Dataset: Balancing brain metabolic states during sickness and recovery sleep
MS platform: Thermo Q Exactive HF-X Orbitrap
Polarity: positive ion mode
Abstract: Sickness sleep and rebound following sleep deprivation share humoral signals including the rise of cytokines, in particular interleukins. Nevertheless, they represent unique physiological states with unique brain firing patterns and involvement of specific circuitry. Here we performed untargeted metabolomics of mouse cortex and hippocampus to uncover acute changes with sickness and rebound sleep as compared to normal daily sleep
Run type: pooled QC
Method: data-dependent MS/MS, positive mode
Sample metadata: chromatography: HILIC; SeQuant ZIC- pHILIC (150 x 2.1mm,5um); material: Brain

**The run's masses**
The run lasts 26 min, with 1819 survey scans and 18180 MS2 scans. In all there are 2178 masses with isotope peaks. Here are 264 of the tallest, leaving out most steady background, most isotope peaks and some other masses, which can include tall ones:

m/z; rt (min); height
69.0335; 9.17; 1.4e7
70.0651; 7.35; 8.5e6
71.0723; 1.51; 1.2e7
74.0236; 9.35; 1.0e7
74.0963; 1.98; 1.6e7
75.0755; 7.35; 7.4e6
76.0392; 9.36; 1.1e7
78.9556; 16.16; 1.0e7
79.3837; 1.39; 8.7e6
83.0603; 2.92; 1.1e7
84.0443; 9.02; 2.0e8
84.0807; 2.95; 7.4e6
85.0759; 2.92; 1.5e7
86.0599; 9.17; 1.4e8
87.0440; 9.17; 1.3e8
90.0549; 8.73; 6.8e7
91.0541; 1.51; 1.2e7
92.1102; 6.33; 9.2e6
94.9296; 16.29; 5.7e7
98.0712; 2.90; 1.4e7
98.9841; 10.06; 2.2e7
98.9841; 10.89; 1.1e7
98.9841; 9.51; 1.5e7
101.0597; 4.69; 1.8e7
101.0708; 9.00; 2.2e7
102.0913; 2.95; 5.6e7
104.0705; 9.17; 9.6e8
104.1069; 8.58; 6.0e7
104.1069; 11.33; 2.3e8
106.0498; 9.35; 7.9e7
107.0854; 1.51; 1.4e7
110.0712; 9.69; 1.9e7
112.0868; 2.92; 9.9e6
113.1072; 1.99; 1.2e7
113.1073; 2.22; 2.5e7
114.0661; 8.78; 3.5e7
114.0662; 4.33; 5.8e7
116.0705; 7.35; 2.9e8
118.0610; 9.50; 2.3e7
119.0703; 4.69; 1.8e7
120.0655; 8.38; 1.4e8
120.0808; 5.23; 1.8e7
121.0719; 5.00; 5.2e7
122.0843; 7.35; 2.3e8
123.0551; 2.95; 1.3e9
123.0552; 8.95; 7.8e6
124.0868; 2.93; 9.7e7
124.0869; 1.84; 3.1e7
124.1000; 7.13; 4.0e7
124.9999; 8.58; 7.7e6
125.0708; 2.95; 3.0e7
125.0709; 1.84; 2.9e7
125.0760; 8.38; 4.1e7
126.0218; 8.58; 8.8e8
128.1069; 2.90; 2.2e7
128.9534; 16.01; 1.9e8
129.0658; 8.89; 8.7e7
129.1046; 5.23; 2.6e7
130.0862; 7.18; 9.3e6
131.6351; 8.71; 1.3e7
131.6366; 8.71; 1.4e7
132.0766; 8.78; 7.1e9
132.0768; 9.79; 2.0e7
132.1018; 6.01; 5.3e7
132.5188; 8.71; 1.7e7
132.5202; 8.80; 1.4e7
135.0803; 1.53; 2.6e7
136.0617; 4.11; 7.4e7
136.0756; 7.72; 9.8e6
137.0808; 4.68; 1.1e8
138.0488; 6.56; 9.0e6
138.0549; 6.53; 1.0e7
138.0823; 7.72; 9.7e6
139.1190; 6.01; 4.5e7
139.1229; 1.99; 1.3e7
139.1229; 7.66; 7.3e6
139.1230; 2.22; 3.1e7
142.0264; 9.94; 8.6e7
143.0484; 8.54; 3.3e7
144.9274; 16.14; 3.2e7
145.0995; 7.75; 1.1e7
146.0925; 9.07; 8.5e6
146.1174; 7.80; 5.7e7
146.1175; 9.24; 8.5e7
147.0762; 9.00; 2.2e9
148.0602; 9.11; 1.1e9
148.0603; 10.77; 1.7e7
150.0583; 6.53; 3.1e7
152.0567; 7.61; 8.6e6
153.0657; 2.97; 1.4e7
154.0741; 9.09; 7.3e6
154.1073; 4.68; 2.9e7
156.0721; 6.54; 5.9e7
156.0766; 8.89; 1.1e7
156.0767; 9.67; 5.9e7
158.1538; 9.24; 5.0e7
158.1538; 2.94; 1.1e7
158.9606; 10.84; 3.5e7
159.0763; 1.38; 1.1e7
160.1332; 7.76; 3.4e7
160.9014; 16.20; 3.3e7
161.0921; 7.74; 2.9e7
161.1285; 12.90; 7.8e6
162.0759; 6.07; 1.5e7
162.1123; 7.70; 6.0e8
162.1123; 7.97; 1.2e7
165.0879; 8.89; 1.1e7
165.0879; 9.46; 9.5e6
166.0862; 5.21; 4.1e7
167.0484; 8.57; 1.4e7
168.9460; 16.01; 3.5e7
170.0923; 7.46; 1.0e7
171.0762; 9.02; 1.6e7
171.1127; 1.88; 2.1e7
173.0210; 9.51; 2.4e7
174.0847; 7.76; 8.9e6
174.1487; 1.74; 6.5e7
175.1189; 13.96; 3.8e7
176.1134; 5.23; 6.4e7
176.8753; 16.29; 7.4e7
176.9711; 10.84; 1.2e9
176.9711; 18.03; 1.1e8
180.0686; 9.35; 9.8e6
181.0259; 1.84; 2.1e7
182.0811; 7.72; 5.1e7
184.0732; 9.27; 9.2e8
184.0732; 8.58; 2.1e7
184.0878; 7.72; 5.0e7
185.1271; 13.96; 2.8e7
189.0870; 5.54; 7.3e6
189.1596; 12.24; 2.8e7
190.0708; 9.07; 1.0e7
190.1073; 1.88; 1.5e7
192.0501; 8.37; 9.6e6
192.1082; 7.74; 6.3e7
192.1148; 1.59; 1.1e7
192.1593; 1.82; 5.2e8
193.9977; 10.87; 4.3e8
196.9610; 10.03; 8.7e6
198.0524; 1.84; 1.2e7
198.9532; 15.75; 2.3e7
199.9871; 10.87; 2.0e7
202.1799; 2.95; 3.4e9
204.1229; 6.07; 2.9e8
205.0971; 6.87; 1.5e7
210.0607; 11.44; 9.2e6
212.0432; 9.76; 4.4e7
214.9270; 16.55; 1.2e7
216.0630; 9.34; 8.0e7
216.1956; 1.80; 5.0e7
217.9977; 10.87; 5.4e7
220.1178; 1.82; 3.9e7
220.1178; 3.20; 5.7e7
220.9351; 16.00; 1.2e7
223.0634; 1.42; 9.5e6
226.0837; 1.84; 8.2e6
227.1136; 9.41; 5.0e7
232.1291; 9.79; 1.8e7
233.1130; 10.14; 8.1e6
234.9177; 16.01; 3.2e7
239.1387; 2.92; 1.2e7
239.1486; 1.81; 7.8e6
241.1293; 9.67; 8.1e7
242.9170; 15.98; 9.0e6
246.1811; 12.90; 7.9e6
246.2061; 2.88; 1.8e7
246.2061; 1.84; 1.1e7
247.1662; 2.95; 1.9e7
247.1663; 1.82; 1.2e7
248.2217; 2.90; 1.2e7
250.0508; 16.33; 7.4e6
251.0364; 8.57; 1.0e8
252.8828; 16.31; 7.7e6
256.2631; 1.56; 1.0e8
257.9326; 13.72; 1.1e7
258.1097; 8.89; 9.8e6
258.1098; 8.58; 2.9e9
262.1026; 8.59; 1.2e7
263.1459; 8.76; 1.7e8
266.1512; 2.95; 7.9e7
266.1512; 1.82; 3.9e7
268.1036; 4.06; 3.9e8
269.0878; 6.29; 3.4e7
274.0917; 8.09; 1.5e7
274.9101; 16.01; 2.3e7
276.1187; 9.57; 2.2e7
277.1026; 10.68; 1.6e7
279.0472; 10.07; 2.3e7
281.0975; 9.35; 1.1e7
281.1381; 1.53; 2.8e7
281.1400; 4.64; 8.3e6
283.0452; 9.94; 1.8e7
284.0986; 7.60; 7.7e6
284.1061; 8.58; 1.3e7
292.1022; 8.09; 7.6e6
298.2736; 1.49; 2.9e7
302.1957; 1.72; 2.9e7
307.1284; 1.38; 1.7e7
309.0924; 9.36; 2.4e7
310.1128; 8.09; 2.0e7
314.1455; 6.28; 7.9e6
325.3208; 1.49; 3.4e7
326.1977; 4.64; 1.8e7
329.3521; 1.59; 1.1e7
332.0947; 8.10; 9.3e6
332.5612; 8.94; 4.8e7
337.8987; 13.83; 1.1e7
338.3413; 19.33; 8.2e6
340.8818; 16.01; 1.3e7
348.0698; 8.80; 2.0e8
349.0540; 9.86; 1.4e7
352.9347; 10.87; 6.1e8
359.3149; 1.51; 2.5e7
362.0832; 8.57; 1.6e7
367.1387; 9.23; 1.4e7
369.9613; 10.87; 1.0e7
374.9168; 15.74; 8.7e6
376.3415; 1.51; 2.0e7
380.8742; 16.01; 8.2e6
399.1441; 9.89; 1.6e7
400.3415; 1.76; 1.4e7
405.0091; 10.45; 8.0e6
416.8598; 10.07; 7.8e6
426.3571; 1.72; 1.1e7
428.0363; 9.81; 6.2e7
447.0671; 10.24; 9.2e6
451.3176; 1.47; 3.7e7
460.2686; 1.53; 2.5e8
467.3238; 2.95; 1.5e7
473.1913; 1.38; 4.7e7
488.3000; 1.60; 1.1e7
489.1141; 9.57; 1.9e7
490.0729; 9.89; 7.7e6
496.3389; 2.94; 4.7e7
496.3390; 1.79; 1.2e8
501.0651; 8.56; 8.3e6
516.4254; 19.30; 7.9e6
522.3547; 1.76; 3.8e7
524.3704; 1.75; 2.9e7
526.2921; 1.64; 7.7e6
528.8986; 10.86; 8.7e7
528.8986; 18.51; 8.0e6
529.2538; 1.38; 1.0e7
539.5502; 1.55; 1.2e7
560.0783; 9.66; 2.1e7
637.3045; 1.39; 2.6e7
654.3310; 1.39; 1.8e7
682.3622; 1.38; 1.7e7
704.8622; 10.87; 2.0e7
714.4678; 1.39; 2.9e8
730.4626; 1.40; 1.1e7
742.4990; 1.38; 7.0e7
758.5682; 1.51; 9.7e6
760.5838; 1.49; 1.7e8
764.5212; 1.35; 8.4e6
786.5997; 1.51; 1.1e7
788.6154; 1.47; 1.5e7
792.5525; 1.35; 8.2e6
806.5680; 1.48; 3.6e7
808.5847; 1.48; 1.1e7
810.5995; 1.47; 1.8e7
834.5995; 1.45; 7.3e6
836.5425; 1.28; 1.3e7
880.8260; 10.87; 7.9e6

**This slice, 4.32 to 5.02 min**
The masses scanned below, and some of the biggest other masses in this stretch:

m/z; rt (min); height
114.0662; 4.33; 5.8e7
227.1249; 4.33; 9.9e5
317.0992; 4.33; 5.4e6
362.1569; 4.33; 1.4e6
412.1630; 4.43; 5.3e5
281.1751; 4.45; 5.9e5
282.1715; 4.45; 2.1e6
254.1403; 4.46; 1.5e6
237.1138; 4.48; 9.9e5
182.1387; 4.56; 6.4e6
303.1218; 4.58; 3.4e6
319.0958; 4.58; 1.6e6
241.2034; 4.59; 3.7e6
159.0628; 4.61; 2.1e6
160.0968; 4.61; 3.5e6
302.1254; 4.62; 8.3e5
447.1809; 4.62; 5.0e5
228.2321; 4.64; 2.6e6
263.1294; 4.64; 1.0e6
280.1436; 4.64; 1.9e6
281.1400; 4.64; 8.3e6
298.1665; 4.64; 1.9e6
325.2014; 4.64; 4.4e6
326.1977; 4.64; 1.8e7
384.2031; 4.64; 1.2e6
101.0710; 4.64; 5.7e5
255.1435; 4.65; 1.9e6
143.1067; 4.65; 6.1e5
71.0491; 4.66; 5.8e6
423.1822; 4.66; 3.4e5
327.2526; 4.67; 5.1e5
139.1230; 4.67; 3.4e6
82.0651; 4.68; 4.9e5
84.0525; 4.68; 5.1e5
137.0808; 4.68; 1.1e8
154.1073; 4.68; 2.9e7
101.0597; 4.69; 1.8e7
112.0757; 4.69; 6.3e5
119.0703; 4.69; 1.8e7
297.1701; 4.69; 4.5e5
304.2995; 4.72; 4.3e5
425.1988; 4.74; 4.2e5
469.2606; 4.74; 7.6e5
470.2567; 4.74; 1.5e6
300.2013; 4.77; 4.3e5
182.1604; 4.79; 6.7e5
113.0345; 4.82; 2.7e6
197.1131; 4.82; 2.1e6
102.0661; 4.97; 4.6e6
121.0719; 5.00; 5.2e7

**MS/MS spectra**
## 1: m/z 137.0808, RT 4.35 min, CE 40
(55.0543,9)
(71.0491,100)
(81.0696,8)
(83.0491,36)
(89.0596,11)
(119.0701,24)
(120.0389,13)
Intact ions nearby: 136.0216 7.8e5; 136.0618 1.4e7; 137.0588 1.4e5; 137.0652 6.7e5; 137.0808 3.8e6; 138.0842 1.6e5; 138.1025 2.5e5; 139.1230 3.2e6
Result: Assigned ions: 119.0701 C5H11O3+, 89.0596 C4H9O2+, 83.0491 C5H7O+, 71.0491 C4H7O+, 55.0543 C4H7+. The ion is C5H13O4+. Confidence 1.00. Class: Organooxygen compounds.

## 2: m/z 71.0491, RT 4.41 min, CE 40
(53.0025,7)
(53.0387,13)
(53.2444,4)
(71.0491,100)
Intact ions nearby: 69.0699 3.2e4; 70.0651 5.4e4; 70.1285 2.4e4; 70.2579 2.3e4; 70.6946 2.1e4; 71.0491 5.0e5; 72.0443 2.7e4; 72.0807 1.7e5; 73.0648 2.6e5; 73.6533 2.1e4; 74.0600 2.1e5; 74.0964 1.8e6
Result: Comes out with scan 1, which has this ion among its fragments, so it may be a piece formed before the scan. From this scan alone: Mass differences fit H2O to 53.0387. Likely formula C4H6O ([M+H]+, ion C4H7O+). Confidence 0.87.
Chance of each structure for C4H6O [M+H]+: Methyl vinyl ketone, C=CC(C)=O 0.15; Methacrolein, C=C(C)C=O 0.06; other 0.79

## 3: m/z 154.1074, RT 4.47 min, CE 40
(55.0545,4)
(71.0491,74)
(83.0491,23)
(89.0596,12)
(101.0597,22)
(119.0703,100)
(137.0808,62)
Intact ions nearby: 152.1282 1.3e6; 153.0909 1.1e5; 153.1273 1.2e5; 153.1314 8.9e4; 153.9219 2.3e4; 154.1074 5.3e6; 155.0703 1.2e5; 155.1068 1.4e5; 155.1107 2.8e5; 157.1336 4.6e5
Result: Comes out with scan 1, and together they fit one molecule, C5H12O4, as [M+H]+ there and [M+NH4]+ here. Mass differences fit NH3 to 137.0808, H2O + NH3 to 119.0703. [M+NH4]+ of C5H12O4, probably Pentaerythritol, OCC(CO)(CO)CO. Confidence 0.74. Class: Organooxygen compounds.
Chance of each structure for C5H12O4 [M+NH4]+: Pentaerythritol, OCC(CO)(CO)CO 0.74; 2-Methylerythritol, CC(O)(CO)C(O)CO 0.03; other 0.23

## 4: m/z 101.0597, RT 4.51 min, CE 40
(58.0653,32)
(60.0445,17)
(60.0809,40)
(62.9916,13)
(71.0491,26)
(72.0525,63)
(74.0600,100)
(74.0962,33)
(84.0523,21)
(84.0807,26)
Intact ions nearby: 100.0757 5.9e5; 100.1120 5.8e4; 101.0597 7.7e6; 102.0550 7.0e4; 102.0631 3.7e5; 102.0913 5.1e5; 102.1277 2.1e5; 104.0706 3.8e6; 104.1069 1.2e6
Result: Appears at about the same time as scan 3, and the two masses fit one molecule, C5H12O4, as [M+NH4]+ there and [M+H-2H2O]+ here. From this scan alone: Mass differences fit CH2O to 71.0491. Fragments with one fitting formula: 71.0491 C4H7O+, 60.0445 C2H6NO+.

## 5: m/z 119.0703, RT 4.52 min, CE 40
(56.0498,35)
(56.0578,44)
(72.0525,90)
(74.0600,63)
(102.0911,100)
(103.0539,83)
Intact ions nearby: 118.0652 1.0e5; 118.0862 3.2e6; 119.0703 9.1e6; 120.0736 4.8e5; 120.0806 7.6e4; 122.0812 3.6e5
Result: Elutes with scan 3, and the two masses fit one molecule, C5H12O4, as [M+NH4]+ there and [M+H-H2O]+ here. That would make the ion C5H11O3+.

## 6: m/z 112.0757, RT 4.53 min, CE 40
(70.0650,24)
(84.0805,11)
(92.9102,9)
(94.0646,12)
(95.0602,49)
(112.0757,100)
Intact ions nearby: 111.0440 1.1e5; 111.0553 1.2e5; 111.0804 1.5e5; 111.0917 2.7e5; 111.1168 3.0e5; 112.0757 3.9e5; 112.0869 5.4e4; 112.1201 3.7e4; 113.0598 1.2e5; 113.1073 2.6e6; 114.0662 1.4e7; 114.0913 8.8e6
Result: Mass differences fit H2O to 94.0646, CO to 84.0805, C2H2O to 70.0650. Likely formula C6H9NO ([M+H]+, ion C6H10NO+).

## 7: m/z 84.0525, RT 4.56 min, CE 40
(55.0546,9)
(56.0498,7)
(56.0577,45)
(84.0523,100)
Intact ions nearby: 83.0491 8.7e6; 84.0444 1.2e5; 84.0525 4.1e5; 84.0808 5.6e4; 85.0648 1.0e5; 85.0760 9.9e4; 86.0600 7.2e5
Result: Mass differences fit CO to 56.0577. The ion is C5H7O+. The selected precursor is its M+1 isotope peak.

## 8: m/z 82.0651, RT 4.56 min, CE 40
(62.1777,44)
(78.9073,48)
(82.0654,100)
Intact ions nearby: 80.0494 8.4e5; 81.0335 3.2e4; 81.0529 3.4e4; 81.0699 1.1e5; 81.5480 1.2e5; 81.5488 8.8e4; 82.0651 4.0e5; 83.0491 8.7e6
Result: The ion is C5H8N+. Another ion of the same compound would help confirm this.

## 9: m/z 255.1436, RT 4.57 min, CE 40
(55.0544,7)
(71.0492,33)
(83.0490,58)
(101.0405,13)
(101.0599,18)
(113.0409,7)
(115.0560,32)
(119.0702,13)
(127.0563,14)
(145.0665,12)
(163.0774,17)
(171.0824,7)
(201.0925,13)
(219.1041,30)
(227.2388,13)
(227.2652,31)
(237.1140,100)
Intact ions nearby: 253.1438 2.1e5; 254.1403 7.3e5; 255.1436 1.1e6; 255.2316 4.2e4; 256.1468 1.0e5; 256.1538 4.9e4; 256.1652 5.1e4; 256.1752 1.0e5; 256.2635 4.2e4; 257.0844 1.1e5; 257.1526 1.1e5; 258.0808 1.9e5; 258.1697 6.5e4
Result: Fragments: 83.0490 C5H7O+, 71.0492 C4H7O+. Likely formula C10H22O7 ([M+H]+, ion C10H23O7+). Some main peaks are unassigned, so the spectrum may be mixed.

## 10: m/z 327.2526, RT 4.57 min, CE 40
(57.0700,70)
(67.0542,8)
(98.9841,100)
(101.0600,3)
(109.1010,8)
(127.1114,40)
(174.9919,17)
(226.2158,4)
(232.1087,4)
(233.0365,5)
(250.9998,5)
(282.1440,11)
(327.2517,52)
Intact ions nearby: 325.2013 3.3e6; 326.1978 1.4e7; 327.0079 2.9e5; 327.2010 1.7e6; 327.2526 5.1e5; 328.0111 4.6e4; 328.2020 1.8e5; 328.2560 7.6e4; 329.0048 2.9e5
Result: The ion is C19H35O4+. May be an in-source fragment. The spectrum may be mixed.

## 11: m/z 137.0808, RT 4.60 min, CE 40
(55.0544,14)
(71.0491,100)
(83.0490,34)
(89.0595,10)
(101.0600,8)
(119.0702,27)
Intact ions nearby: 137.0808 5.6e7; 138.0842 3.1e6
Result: Comes out with scan 3, and together they fit one molecule, C5H12O4, as [M+NH4]+ there and [M+H]+ here. That would make the ion C5H13O4+.

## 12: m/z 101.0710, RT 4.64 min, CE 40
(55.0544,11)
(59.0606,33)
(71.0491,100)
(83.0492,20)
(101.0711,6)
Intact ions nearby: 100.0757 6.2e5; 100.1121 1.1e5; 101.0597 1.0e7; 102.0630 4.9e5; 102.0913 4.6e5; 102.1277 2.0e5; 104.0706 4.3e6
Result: Mass differences fit C2H2O to 59.0606. Likely formula C4H8N2O ([M+H]+, ion C4H9N2O+). The spectrum may be mixed.

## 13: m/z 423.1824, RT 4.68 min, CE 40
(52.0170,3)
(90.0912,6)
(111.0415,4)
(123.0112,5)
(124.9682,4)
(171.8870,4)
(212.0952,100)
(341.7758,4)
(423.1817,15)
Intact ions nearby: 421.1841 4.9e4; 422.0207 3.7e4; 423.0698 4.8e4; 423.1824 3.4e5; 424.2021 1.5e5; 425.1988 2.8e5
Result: Best ion formula, uncertain: C14H35N2O8S2+. Confidence 0.82.

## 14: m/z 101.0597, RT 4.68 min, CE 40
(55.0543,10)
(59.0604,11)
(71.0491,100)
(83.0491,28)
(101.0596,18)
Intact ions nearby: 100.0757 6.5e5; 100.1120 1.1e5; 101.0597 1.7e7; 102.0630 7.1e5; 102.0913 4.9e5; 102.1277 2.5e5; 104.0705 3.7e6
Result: This mass peaks at the same time as that of scan 3, and together they fit one molecule, C5H12O4, as [M+NH4]+ there and [M+H-2H2O]+ here. So this ion is probably C5H9O2+.

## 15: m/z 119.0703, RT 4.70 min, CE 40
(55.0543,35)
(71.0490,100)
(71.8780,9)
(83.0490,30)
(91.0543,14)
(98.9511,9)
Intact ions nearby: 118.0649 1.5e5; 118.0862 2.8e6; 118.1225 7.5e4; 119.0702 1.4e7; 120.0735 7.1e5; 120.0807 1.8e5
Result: This mass peaks at the same time as that of scan 3, and the two masses fit one molecule, C5H12O4, as [M+NH4]+ there and [M+H-H2O]+ here. That would make the ion C5H11O3+.

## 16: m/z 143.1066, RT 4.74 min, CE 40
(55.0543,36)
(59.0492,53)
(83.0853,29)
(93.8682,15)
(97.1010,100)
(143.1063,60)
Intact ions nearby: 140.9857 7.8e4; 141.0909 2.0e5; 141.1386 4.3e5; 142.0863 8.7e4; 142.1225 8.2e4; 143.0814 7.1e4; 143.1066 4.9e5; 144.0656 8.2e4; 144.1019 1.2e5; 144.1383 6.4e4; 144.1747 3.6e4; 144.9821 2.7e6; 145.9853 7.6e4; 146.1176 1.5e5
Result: Mass differences fit CH2O2 to 97.1010, C2H4O2 to 83.0853. Likely formula C8H14O2 ([M+H]+, ion C8H15O2+). Confidence 0.70.

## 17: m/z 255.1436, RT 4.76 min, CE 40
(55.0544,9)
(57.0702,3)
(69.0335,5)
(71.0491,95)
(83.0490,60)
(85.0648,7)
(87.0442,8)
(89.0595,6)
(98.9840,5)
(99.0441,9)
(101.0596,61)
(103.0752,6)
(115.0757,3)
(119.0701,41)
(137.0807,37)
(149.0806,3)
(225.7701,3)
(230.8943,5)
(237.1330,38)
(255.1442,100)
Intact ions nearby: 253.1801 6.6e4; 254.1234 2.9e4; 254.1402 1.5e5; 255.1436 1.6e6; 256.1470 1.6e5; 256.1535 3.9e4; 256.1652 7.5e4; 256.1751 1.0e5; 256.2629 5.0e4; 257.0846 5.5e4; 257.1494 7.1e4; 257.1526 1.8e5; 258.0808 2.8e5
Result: Fragments: 101.0596 C5H9O2+, 71.0491 C4H7O+. Likely formula C10H22O7 ([M+H]+, ion C10H23O7+). Confidence 0.98. Class: Organooxygen compounds.
Chance of each structure for C10H22O7 [M+H]+: Dipentaerythritol, OCC(CO)(CO)COCC(CO)(CO)CO 0.46; other 0.54

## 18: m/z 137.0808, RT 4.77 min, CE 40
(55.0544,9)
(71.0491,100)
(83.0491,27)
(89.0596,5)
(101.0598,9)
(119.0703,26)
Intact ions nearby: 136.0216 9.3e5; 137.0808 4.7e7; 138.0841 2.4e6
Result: This mass peaks at the same time as that of scan 3, and together they fit one molecule, C5H12O4, as [M+NH4]+ there and [M+H]+ here. The ion is then C5H13O4+.

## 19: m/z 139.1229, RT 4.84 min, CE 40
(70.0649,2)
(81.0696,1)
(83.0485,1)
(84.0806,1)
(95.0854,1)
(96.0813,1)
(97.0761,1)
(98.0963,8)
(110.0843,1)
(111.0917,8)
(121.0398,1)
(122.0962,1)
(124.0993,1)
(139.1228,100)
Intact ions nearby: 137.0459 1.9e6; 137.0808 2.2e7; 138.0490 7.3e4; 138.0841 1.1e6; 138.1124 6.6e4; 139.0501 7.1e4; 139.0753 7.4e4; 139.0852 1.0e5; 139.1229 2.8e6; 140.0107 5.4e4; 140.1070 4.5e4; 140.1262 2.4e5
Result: The ion is C8H15N2+. Confidence 1.00.

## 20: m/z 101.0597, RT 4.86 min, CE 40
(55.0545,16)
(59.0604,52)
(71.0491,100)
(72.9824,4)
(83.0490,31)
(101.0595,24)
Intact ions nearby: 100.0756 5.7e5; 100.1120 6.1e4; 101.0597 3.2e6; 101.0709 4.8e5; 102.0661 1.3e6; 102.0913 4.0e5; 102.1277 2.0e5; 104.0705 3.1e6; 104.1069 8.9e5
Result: This mass peaks at the same time as that of scan 3, and together they fit one molecule, C5H12O4, as [M+NH4]+ there and [M+H-2H2O]+ here. So this ion is probably C5H9O2+.

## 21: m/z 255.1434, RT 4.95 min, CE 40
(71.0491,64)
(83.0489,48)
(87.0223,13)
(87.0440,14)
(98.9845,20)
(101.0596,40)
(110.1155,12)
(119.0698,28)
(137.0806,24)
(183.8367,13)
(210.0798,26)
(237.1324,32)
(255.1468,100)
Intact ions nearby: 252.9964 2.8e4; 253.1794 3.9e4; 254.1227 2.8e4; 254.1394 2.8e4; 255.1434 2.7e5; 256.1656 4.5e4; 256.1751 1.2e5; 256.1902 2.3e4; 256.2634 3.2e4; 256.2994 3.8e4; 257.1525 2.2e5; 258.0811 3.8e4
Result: Mass differences fit H2O to 237.1324. Tentative formulas, best first: C10H23O7+ 0.79. The first would be C10H22O7 as [M+H]+. Under C10H23O7+: peaks explained: 237.1324 C10H21O6+, 101.0596 C5H9O2+, 83.0489 C5H7O+, 71.0491 C4H7O+.

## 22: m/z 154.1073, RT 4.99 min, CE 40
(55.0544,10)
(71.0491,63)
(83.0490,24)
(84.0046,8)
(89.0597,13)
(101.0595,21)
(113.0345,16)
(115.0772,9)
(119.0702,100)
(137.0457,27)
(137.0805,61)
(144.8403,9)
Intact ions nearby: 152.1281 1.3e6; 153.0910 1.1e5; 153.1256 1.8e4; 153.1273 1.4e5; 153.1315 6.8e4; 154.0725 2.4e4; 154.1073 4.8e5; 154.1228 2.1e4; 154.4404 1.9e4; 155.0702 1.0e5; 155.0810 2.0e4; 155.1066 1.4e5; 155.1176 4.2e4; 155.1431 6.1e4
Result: This mass peaks at the same time as that of scan 1, and together they fit one molecule, C5H12O4, as [M+H]+ there and [M+NH4]+ here. Mass differences fit NH3 to 137.0805, H2O + NH3 to 119.0702. [M+NH4]+ of C5H12O4, probably Pentaerythritol, OCC(CO)(CO)CO. Confidence 0.72. Class: Organooxygen compounds.
Chance of each structure for C5H12O4 [M+NH4]+: Pentaerythritol, OCC(CO)(CO)CO 0.72; 2-Methylerythritol, CC(O)(CO)C(O)CO 0.03; other 0.25

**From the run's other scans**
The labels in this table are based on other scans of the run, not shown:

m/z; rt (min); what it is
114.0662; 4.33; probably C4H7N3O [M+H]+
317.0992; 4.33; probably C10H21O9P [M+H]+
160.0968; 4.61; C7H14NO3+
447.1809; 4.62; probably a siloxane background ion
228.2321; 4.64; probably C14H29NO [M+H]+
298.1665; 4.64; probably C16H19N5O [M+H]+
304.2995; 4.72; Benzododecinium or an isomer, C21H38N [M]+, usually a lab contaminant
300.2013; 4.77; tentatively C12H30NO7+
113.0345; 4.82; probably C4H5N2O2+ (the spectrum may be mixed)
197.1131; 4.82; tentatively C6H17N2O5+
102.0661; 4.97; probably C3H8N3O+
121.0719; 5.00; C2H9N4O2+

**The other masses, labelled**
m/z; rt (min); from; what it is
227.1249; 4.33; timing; probably [2M+H]+ of the molecule that gives 114.0662 (C4H7N3O)
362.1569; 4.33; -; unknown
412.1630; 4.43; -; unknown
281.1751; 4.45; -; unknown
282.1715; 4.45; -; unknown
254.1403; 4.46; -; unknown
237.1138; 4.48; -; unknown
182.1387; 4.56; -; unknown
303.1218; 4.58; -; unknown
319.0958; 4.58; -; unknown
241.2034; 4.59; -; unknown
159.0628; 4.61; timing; probably [M+Na]+ of the molecule that gives 154.1073 (likely Pentaerythritol)
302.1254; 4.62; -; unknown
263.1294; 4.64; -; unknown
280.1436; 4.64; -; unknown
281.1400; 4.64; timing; probably [M+H-NH3]+ of the molecule that gives 298.1665 (C16H19N5O)
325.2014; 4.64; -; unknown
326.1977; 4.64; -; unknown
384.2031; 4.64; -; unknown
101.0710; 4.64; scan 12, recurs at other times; probably C4H8N2O [M+H]+ (the spectrum may be mixed) (perhaps background, or a peak's tail)
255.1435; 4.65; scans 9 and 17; probably C10H22O7 [M+H]+ (the spectrum may be mixed)
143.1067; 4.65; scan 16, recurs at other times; probably C8H14O2 [M+H]+ (perhaps background, or a peak's tail)
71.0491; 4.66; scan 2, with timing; C4H7O+, probably an in-source fragment of the molecule that gives 154.1073 (likely Pentaerythritol)
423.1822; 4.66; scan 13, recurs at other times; tentatively C14H35N2O8S2+ (perhaps background, or a peak's tail)
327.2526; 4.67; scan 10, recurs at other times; probably C19H35O4+ (the spectrum may be mixed) (perhaps background, or a peak's tail)
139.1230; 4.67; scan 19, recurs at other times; C8H15N2+ (perhaps background, or a peak's tail)
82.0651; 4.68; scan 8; probably C5H8N+
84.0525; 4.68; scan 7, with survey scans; probably an isotope peak of 83.0491
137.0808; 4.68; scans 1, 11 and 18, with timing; probably [M+H]+ of the molecule that gives 154.1073 (likely Pentaerythritol)
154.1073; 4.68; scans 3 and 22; likely Pentaerythritol, C5H12O4 [M+NH4]+
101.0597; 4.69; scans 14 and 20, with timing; probably [M+H-2H2O]+ of the molecule that gives 154.1073 (likely Pentaerythritol)
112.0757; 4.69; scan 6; probably C6H9NO [M+H]+
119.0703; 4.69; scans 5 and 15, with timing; probably [M+H-H2O]+ of the molecule that gives 154.1073 (likely Pentaerythritol)
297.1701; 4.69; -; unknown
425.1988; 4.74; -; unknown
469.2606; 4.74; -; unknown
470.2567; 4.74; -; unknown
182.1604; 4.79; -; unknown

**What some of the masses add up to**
- At 4.33 min, 2 masses probably come from one molecule, C4H7N3O: 114.0662 [M+H]+ and 227.1249 [2M+H]+.
- At 4.64 min, 2 masses probably come from one molecule, C16H19N5O: 298.1665 [M+H]+ and 281.1400 [M+H-NH3]+.
- At 4.68 min, 6 masses probably come from one molecule, likely Pentaerythritol (C5H12O4): 154.1073 [M+NH4]+, 137.0808 [M+H]+, 159.0628 [M+Na]+, 119.0703 [M+H-H2O]+, 101.0597 [M+H-2H2O]+ and 71.0491 fragment.